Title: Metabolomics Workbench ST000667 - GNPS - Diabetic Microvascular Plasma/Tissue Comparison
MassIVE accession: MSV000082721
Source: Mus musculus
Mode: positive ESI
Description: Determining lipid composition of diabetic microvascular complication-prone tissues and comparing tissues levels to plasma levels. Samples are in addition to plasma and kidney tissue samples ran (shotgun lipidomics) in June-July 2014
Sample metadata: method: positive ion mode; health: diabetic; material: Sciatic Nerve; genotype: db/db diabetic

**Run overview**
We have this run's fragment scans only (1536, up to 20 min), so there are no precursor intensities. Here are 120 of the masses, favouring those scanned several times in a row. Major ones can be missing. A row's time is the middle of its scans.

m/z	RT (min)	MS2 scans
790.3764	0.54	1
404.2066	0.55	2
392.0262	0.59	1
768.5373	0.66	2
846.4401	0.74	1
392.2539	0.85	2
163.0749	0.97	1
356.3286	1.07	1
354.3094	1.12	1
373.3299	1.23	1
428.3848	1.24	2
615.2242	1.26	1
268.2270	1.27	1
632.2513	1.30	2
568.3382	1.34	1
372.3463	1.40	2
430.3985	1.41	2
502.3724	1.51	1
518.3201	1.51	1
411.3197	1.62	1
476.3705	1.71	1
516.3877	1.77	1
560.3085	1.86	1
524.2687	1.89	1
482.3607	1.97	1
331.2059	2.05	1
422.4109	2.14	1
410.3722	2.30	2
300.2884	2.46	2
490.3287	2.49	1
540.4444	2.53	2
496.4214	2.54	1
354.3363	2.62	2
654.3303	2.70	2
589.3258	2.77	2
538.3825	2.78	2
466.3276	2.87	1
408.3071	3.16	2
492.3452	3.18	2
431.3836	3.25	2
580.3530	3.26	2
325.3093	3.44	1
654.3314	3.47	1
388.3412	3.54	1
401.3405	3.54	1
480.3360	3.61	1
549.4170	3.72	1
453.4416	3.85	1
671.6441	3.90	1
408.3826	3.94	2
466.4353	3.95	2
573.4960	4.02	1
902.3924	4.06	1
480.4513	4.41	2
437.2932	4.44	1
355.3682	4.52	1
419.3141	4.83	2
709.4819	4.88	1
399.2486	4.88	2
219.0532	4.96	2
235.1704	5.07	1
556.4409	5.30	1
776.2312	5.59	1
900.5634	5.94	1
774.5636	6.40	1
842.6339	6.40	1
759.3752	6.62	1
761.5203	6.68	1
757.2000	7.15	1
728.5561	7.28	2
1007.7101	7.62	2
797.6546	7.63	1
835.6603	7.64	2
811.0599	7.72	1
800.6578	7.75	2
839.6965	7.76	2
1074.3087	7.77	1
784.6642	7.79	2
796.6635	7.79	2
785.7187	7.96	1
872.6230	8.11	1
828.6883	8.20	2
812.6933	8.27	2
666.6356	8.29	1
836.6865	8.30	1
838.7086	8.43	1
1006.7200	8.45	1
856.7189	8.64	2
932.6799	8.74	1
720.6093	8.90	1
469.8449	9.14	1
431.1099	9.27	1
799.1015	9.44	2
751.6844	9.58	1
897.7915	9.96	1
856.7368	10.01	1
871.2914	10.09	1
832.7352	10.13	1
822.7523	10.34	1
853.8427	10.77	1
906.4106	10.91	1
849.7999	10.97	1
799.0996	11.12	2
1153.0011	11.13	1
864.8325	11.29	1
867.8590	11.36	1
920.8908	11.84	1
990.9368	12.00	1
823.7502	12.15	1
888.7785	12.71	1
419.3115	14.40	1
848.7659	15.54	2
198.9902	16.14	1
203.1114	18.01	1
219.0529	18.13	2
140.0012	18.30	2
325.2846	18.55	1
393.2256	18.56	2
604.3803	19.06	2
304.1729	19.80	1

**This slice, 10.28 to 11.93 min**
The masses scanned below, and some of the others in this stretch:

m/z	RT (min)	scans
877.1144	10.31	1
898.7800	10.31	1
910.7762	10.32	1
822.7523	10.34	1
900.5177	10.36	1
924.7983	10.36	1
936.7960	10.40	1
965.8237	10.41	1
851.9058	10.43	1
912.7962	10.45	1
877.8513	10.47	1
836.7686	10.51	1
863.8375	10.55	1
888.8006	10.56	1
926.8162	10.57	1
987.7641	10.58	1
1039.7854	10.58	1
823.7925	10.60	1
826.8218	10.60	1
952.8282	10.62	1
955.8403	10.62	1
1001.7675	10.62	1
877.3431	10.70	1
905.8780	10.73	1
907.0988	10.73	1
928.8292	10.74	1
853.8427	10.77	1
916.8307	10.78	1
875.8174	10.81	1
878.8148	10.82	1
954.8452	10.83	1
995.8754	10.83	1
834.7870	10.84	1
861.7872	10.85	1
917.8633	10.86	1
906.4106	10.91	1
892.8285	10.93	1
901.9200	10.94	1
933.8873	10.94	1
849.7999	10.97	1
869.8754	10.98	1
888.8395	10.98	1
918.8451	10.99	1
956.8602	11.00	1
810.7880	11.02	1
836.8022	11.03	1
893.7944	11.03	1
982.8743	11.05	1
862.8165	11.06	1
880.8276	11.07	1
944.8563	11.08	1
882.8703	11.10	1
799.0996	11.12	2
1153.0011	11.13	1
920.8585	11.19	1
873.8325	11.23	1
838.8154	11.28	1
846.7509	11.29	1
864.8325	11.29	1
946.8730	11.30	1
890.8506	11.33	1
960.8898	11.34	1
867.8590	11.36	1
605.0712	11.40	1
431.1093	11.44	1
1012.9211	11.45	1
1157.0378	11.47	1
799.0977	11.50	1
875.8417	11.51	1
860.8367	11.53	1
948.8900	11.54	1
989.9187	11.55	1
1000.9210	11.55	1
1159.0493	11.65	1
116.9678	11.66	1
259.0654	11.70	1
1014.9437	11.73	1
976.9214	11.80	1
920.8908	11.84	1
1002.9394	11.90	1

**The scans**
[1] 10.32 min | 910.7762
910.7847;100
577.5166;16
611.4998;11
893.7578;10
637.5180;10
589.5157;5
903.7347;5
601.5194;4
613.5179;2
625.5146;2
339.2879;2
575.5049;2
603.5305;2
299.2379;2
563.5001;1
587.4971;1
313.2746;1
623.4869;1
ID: C58H104NO6+; most likely C58H100O6 as [M+NH4]+. No structure assigned. Confidence 0.92. Likely class: Glycerolipids.
Peak formulas, by exact mass:
299.2379 = C21H31O+
313.2746 = C19H37O3+
339.2879 = C21H39O3+
575.5049 = C37H67O4+
577.5166 = C37H69O4+
589.5157 = C38H69O4+
601.5194 = C39H69O4+
613.5179 = C40H69O4+
637.5180 = C42H69O4+
893.7578 = C58H101O6+
910.7847 = precursor

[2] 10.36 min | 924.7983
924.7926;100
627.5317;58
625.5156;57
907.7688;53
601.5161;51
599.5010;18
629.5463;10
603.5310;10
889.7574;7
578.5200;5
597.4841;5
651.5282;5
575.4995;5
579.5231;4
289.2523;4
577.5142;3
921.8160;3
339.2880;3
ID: Level 4: C59H106NO6+.
Peak formulas, by exact mass:
289.2523 = C20H33O+
339.2880 = C21H39O3+
599.5010 = C39H67O4+
601.5161 = C39H69O4+
625.5156 = C41H69O4+
627.5317 = C41H71O4+
924.7926 = precursor

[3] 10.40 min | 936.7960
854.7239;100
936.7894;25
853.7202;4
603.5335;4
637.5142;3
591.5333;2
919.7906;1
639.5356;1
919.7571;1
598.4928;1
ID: Composition C60H106NO6+; not identified further. Confidence 0.93. Likely class: Glycerolipids.
Peak formulas, by exact mass:
854.7239 = C54H96NO6+

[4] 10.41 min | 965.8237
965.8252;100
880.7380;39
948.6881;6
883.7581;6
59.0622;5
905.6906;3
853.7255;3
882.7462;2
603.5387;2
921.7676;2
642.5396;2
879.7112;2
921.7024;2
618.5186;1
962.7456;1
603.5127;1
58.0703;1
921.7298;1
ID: Composition C61H109N2O6+; not identified further. Another ion of the same compound would help confirm this. Confidence 0.92.
Peak formulas, by exact mass:
853.7255 = C55H97O6+
880.7380 = C56H98NO6+
883.7581 = C60H99O4+
921.7676 = C58H101N2O6+
965.8252 = precursor

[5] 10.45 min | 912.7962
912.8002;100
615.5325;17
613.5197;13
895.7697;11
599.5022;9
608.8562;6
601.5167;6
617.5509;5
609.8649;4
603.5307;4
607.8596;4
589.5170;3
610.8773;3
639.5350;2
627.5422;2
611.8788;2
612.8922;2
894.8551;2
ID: Composition C58H106NO6+; not identified further. Confidence 0.99. Likely class: Glycerolipids.
Peak formulas, by exact mass:
589.5170 = C38H69O4+
599.5022 = C39H67O4+
601.5167 = C39H69O4+
613.5197 = C40H69O4+
615.5325 = C40H71O4+
617.5509 = C40H73O4+
639.5350 = C42H71O4+
912.8002 = precursor

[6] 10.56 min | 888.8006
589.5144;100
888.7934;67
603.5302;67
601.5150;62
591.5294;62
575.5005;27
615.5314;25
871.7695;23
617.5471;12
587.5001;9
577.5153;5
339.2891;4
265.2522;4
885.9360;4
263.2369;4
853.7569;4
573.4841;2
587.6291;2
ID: Level 4: C56H106NO6+.
Peak formulas, by exact mass:
265.2522 = C18H33O+
339.2891 = C21H39O3+
575.5005 = C37H67O4+
615.5314 = C40H71O4+
617.5471 = C40H73O4+
888.7934 = precursor

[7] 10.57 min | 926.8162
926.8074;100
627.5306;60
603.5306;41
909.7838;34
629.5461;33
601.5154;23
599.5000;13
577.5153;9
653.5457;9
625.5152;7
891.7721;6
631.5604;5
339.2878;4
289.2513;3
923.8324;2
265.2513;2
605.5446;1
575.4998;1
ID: Level 4: C59H108NO6+.
Peak formulas, by exact mass:
289.2513 = C20H33O+
339.2878 = C21H39O3+
926.8074 = precursor

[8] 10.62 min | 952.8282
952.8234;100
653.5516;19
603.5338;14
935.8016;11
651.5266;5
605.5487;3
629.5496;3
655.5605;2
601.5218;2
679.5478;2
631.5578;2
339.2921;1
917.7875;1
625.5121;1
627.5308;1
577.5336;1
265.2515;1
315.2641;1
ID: Formula only (level 4): ion C61H110NO6+; adduct uncertain.
Peak formulas, by exact mass:
265.2515 = C18H33O+
577.5336 = C41H69O+
601.5218 = C39H69O4+
603.5338 = C39H71O4+
605.5487 = C39H73O4+
629.5496 = C41H73O4+
651.5266 = C42H69NO4+•
653.5516 = C43H73O4+
935.8016 = C61H107O6+
952.8234 = precursor

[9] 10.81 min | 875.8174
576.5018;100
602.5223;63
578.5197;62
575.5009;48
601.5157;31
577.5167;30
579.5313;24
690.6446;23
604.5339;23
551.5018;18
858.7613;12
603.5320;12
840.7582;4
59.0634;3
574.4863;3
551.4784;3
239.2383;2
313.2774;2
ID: Tentative composition C55H107N2O5+. Another ion of the same compound would help confirm this. Confidence 0.66.
Peak formulas, by exact mass:
551.5018 = C35H67O4+
575.5009 = C37H67O4+
576.5018 = C36H66NO4+
577.5167 = C37H69O4+
603.5320 = C39H71O4+
604.5339 = C38H70NO4+
690.6446 = C44H84NO4+

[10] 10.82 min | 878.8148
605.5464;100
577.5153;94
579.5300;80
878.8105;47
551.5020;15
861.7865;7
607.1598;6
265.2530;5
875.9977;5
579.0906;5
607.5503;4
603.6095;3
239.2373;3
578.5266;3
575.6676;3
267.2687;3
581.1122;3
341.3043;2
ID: [M+NH4]+ of TG 52:1, C55H104O6 (rule-based lipid annotation).
Peak formulas, by exact mass:
265.2530 = C18H33O+
551.5020 = C35H67O4+
861.7865 = C55H105O6+
878.8105 = precursor

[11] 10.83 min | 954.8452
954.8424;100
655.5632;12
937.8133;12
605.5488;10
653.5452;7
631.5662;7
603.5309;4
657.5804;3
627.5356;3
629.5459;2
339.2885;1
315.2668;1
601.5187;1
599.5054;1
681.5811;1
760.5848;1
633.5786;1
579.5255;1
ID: Composition C61H112NO6+; not identified further. Confidence 1.00. Likely class: Glycerolipids.
Peak formulas, by exact mass:
315.2668 = C22H35O+
339.2885 = C21H39O3+
599.5054 = C39H67O4+
601.5187 = C39H69O4+
605.5488 = C39H73O4+
627.5356 = C41H71O4+
631.5662 = C41H75O4+
633.5786 = C41H77O4+
655.5632 = C43H75O4+
657.5804 = C43H77O4+
681.5811 = C45H77O4+
954.8424 = precursor

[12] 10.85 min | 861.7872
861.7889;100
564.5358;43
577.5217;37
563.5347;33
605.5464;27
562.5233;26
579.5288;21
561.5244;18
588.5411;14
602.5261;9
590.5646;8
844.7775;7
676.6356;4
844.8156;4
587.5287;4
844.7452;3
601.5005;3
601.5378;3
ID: Comes out with scan 10, and together they fit one molecule, C55H104O6, as [M+NH4]+ there and [M+H]+ here. So this ion is probably C55H105O6+.

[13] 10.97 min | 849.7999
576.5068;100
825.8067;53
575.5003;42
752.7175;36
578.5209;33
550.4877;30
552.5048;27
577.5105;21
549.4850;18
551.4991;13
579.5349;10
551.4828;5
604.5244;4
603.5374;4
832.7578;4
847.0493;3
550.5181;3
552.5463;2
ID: Tentative composition C54H106NO5+. What was isolated is the M+1 isotope of that ion.

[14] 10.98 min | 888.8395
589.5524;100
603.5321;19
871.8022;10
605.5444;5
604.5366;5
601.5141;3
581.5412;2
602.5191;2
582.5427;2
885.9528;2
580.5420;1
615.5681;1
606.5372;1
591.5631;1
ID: C57H110NO5+; most likely C57H106O5 as [M+NH4]+. No structure assigned. Confidence 0.98. Likely class: Glycerolipids.
Peak formulas, by exact mass:
589.5524 = C39H73O3+
603.5321 = C39H71O4+

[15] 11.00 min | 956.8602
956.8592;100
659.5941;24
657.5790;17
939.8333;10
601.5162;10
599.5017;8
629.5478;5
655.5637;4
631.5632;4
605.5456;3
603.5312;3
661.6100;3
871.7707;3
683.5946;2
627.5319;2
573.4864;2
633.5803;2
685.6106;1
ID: Lipid: TG 58:4 (C61H110O6, [M+NH4]+).
Peak formulas, by exact mass:
573.4864 = C37H65O4+
599.5017 = C39H67O4+
601.5162 = C39H69O4+
627.5319 = C41H71O4+
629.5478 = C41H73O4+
631.5632 = C41H75O4+
633.5803 = C41H77O4+
655.5637 = C43H75O4+
657.5790 = C43H77O4+
659.5941 = C43H79O4+
661.6100 = C43H81O4+
683.5946 = C45H79O4+
685.6106 = C45H81O4+
871.7707 = C56H103O6+
939.8333 = C61H111O6+
956.8592 = precursor

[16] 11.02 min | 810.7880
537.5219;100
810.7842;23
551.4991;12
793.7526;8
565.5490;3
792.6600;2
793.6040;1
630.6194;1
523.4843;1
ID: Tentative composition C51H104NO5+.
Peak formulas, by exact mass:
537.5219 = C35H69O3+
810.7842 = precursor

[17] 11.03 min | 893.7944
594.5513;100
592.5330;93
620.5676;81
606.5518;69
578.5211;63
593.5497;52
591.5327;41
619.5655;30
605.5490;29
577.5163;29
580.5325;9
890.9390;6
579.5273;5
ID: Appears at about the same time as scan 14, and together they fit one molecule, C57H106O5, as [M+NH4]+ there and [M+Na]+ here. So this ion is probably C57H106NaO5+.

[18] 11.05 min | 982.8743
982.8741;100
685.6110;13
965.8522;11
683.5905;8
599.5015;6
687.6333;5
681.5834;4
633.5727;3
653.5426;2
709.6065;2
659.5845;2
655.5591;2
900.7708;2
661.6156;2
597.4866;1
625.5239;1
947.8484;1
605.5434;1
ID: Composition C63H116NO6+; not identified further. Confidence 0.99. Likely class: Glycerolipids.
Peak formulas, by exact mass:
597.4866 = C39H65O4+
599.5015 = C39H67O4+
625.5239 = C41H69O4+
633.5727 = C40H75NO4+•
653.5426 = C42H71NO4+•
659.5845 = C42H77NO4+•
661.6156 = C43H81O4+
681.5834 = C45H77O4+
685.6110 = C45H81O4+
687.6333 = C45H83O4+
947.8484 = C63H111O5+
965.8522 = C63H113O6+
982.8741 = precursor

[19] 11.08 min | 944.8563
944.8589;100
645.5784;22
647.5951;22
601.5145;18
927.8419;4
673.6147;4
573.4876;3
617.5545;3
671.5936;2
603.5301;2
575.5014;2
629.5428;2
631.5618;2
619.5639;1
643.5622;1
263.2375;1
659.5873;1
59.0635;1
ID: Level 3: TG 57:3 | C60H110O6 | [M+NH4]+.
Peak formulas, by exact mass:
573.4876 = C37H65O4+
575.5014 = C37H67O4+
617.5545 = C40H73O4+
619.5639 = C40H75O4+
645.5784 = C42H77O4+
647.5951 = C42H79O4+
671.5936 = C44H79O4+
673.6147 = C44H81O4+
927.8419 = C60H111O6+
944.8589 = precursor

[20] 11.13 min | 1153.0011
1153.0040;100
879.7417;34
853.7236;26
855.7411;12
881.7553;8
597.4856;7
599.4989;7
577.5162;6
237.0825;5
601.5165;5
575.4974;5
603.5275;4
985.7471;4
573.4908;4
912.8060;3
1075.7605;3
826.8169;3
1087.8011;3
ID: C73H134NO8+; most likely C73H130O8 as [M+NH4]+. No structure assigned. Confidence 0.95. Likely class: Glycerolipids.
Peak formulas, by exact mass:
826.8169 = C59H104N+
853.7236 = C55H97O6+
855.7411 = C55H99O6+
879.7417 = C57H99O6+
881.7553 = C57H101O6+
912.8060 = C58H106NO6+
1153.0040 = precursor

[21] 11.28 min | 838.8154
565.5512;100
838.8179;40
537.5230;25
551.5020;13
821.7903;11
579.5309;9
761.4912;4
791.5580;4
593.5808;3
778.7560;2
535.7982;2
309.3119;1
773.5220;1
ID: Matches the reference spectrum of TG O-50:0: C53H104O5, ion [M+NH4]+. (ether triacylglycerol).
Peak formulas, by exact mass:
537.5230 = C35H69O3+
838.8179 = precursor

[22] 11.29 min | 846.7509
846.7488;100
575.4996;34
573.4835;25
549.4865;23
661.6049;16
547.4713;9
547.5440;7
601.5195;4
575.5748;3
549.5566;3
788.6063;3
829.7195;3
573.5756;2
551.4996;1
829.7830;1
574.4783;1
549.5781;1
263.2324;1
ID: Precursor ion composition C53H100NO6+; no structure assigned.
Peak formulas, by exact mass:
547.4713 = C35H63O4+
547.5440 = C37H71O2+
549.4865 = C35H65O4+
575.5748 = C39H75O2+
601.5195 = C39H69O4+
661.6049 = C42H79NO4+•
846.7488 = precursor

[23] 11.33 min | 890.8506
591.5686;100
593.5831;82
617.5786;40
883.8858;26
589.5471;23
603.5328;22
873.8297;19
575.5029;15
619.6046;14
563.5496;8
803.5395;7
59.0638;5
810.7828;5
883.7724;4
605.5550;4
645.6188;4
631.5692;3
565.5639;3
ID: Composition C57H112NO5+; not identified further. Confidence 0.99. Likely class: Glycerolipids.
Peak formulas, by exact mass:
589.5471 = C38H71NO3+•
591.5686 = C39H75O3+
605.5550 = C39H73O4+
617.5786 = C40H75NO3+•
619.6046 = C41H79O3+
873.8297 = C57H109O5+

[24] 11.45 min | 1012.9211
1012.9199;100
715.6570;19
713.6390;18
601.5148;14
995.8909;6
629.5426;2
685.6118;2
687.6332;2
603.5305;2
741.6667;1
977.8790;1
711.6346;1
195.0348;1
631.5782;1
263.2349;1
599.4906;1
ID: The ion is best explained as C65H122NO6+.
Peak formulas, by exact mass:
629.5426 = C40H71NO4+•
685.6118 = C45H81O4+
687.6332 = C45H83O4+
715.6570 = C47H87O4+
1012.9199 = precursor

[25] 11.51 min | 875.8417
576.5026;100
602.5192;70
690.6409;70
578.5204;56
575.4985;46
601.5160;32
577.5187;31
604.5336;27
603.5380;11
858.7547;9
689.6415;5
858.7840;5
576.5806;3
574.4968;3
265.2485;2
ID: Tentative composition C57H111O5+. Another ion of the same compound would help confirm this.

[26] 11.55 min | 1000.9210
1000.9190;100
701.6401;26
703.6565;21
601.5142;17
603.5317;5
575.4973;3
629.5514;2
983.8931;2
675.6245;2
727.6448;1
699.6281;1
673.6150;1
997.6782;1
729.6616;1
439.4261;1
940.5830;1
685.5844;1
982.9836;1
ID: Tentative composition C64H120NO6+. What was isolated is the M+2 isotope of that ion.

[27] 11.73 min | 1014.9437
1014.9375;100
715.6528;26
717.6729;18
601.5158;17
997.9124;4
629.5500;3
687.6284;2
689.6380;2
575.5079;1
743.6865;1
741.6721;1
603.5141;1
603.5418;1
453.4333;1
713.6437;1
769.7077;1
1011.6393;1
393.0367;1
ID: Composition C65H124NO6+; not identified further. Confidence 0.99. Likely class: Glycerolipids.
Peak formulas, by exact mass:
575.5079 = C37H67O4+
601.5158 = C39H69O4+
629.5500 = C41H73O4+
687.6284 = C45H83O4+
715.6528 = C46H85NO4+•
717.6729 = C47H89O4+
741.6721 = C49H89O4+
997.9124 = C65H121O6+
1014.9375 = precursor

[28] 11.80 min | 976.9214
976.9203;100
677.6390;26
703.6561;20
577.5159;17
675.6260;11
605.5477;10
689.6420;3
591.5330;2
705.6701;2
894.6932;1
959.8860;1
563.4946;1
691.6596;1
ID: triacylglycerol; TG 59:1; C62H118O6; [M+NH4]+.
Peak formulas, by exact mass:
577.5159 = C37H69O4+
591.5330 = C38H71O4+
605.5477 = C39H73O4+
675.6260 = C44H83O4+
689.6420 = C45H85O4+
703.6561 = C46H87O4+
976.9203 = precursor

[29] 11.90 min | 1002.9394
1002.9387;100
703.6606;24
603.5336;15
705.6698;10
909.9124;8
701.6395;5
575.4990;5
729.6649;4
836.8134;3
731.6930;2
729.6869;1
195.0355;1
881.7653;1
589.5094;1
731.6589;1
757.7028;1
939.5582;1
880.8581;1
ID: Composition C64H124NO6+; not identified further. Confidence 0.99. Likely class: Glycerolipids.
Peak formulas, by exact mass:
603.5336 = C39H71O4+
703.6606 = C46H87O4+
729.6649 = C47H87NO4+•
731.6589 = C47H87O5+
731.6930 = C48H91O4+
836.8134 = C53H106NO5+
1002.9387 = precursor

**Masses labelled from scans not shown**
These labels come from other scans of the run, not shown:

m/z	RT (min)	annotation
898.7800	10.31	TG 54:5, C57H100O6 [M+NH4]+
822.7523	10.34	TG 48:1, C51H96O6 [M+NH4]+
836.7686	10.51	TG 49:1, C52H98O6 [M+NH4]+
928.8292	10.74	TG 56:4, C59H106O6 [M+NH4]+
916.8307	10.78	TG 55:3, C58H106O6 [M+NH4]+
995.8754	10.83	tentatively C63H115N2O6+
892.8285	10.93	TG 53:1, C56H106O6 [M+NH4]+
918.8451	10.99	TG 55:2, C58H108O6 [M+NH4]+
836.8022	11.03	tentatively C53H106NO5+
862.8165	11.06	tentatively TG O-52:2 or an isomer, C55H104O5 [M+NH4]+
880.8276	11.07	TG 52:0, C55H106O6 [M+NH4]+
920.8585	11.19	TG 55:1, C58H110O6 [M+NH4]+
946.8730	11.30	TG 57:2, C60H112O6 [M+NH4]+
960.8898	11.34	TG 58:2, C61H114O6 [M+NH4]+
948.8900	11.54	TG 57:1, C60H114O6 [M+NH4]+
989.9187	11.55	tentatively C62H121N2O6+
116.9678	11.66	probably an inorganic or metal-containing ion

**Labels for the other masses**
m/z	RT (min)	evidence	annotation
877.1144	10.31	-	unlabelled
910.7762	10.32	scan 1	probably C58H100O6 [M+NH4]+
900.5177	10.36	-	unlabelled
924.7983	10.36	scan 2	C59H106NO6+
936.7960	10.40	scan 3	C60H106NO6+
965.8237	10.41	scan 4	probably C61H109N2O6+
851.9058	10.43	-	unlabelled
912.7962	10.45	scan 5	C58H106NO6+
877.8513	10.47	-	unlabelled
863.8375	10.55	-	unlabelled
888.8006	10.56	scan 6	C56H106NO6+
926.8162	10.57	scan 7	C59H108NO6+
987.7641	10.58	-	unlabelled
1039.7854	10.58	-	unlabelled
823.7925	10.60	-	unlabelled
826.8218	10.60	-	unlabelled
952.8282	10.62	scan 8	C61H110NO6+
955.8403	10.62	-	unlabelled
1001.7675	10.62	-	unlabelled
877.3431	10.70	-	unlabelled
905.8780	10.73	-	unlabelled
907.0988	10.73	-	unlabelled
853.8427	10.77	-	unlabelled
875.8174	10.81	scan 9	tentatively C55H107N2O5+
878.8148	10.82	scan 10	TG 52:1, C55H104O6 [M+NH4]+
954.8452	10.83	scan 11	C61H112NO6+
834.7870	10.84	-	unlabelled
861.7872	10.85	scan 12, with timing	probably [M+H]+ of the molecule that gives 878.8148 (TG 52:1)
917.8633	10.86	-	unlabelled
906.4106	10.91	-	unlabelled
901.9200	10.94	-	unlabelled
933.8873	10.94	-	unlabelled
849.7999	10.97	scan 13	perhaps an isotope peak of C54H106NO5+
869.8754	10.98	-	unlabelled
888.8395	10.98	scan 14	probably C57H106O5 [M+NH4]+
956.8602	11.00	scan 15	TG 58:4, C61H110O6 [M+NH4]+
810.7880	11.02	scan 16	tentatively C51H104NO5+
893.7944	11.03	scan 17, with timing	probably [M+Na]+ of the molecule that gives 888.8395 (C57H106O5)
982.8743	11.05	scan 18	C63H116NO6+
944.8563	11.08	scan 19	TG 57:3, C60H110O6 [M+NH4]+
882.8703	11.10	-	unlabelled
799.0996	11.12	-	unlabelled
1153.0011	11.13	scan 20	probably C73H130O8 [M+NH4]+
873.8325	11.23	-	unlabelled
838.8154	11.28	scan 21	putatively TG O-50:0, C53H104O5 [M+NH4]+
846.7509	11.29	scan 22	C53H100NO6+
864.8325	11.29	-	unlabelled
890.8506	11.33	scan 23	C57H112NO5+
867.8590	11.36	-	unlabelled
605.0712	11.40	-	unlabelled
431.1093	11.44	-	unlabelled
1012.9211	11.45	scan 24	C65H122NO6+
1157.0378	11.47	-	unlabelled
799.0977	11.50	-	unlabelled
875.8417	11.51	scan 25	tentatively C57H111O5+
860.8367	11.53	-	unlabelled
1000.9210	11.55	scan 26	perhaps an isotope peak of C64H120NO6+
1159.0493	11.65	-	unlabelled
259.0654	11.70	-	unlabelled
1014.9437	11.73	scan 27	C65H124NO6+
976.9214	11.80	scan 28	TG 59:1, C62H118O6 [M+NH4]+
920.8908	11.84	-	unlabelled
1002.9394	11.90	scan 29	C64H124NO6+

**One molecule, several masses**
- At 10.82 min, 2 masses probably come from one molecule, TG 52:1 (C55H104O6): 878.8148 [M+NH4]+ and 861.7872 [M+H]+.
- At 10.98 min, 2 masses probably come from one molecule, C57H106O5: 888.8395 [M+NH4]+ and 893.7944 [M+Na]+.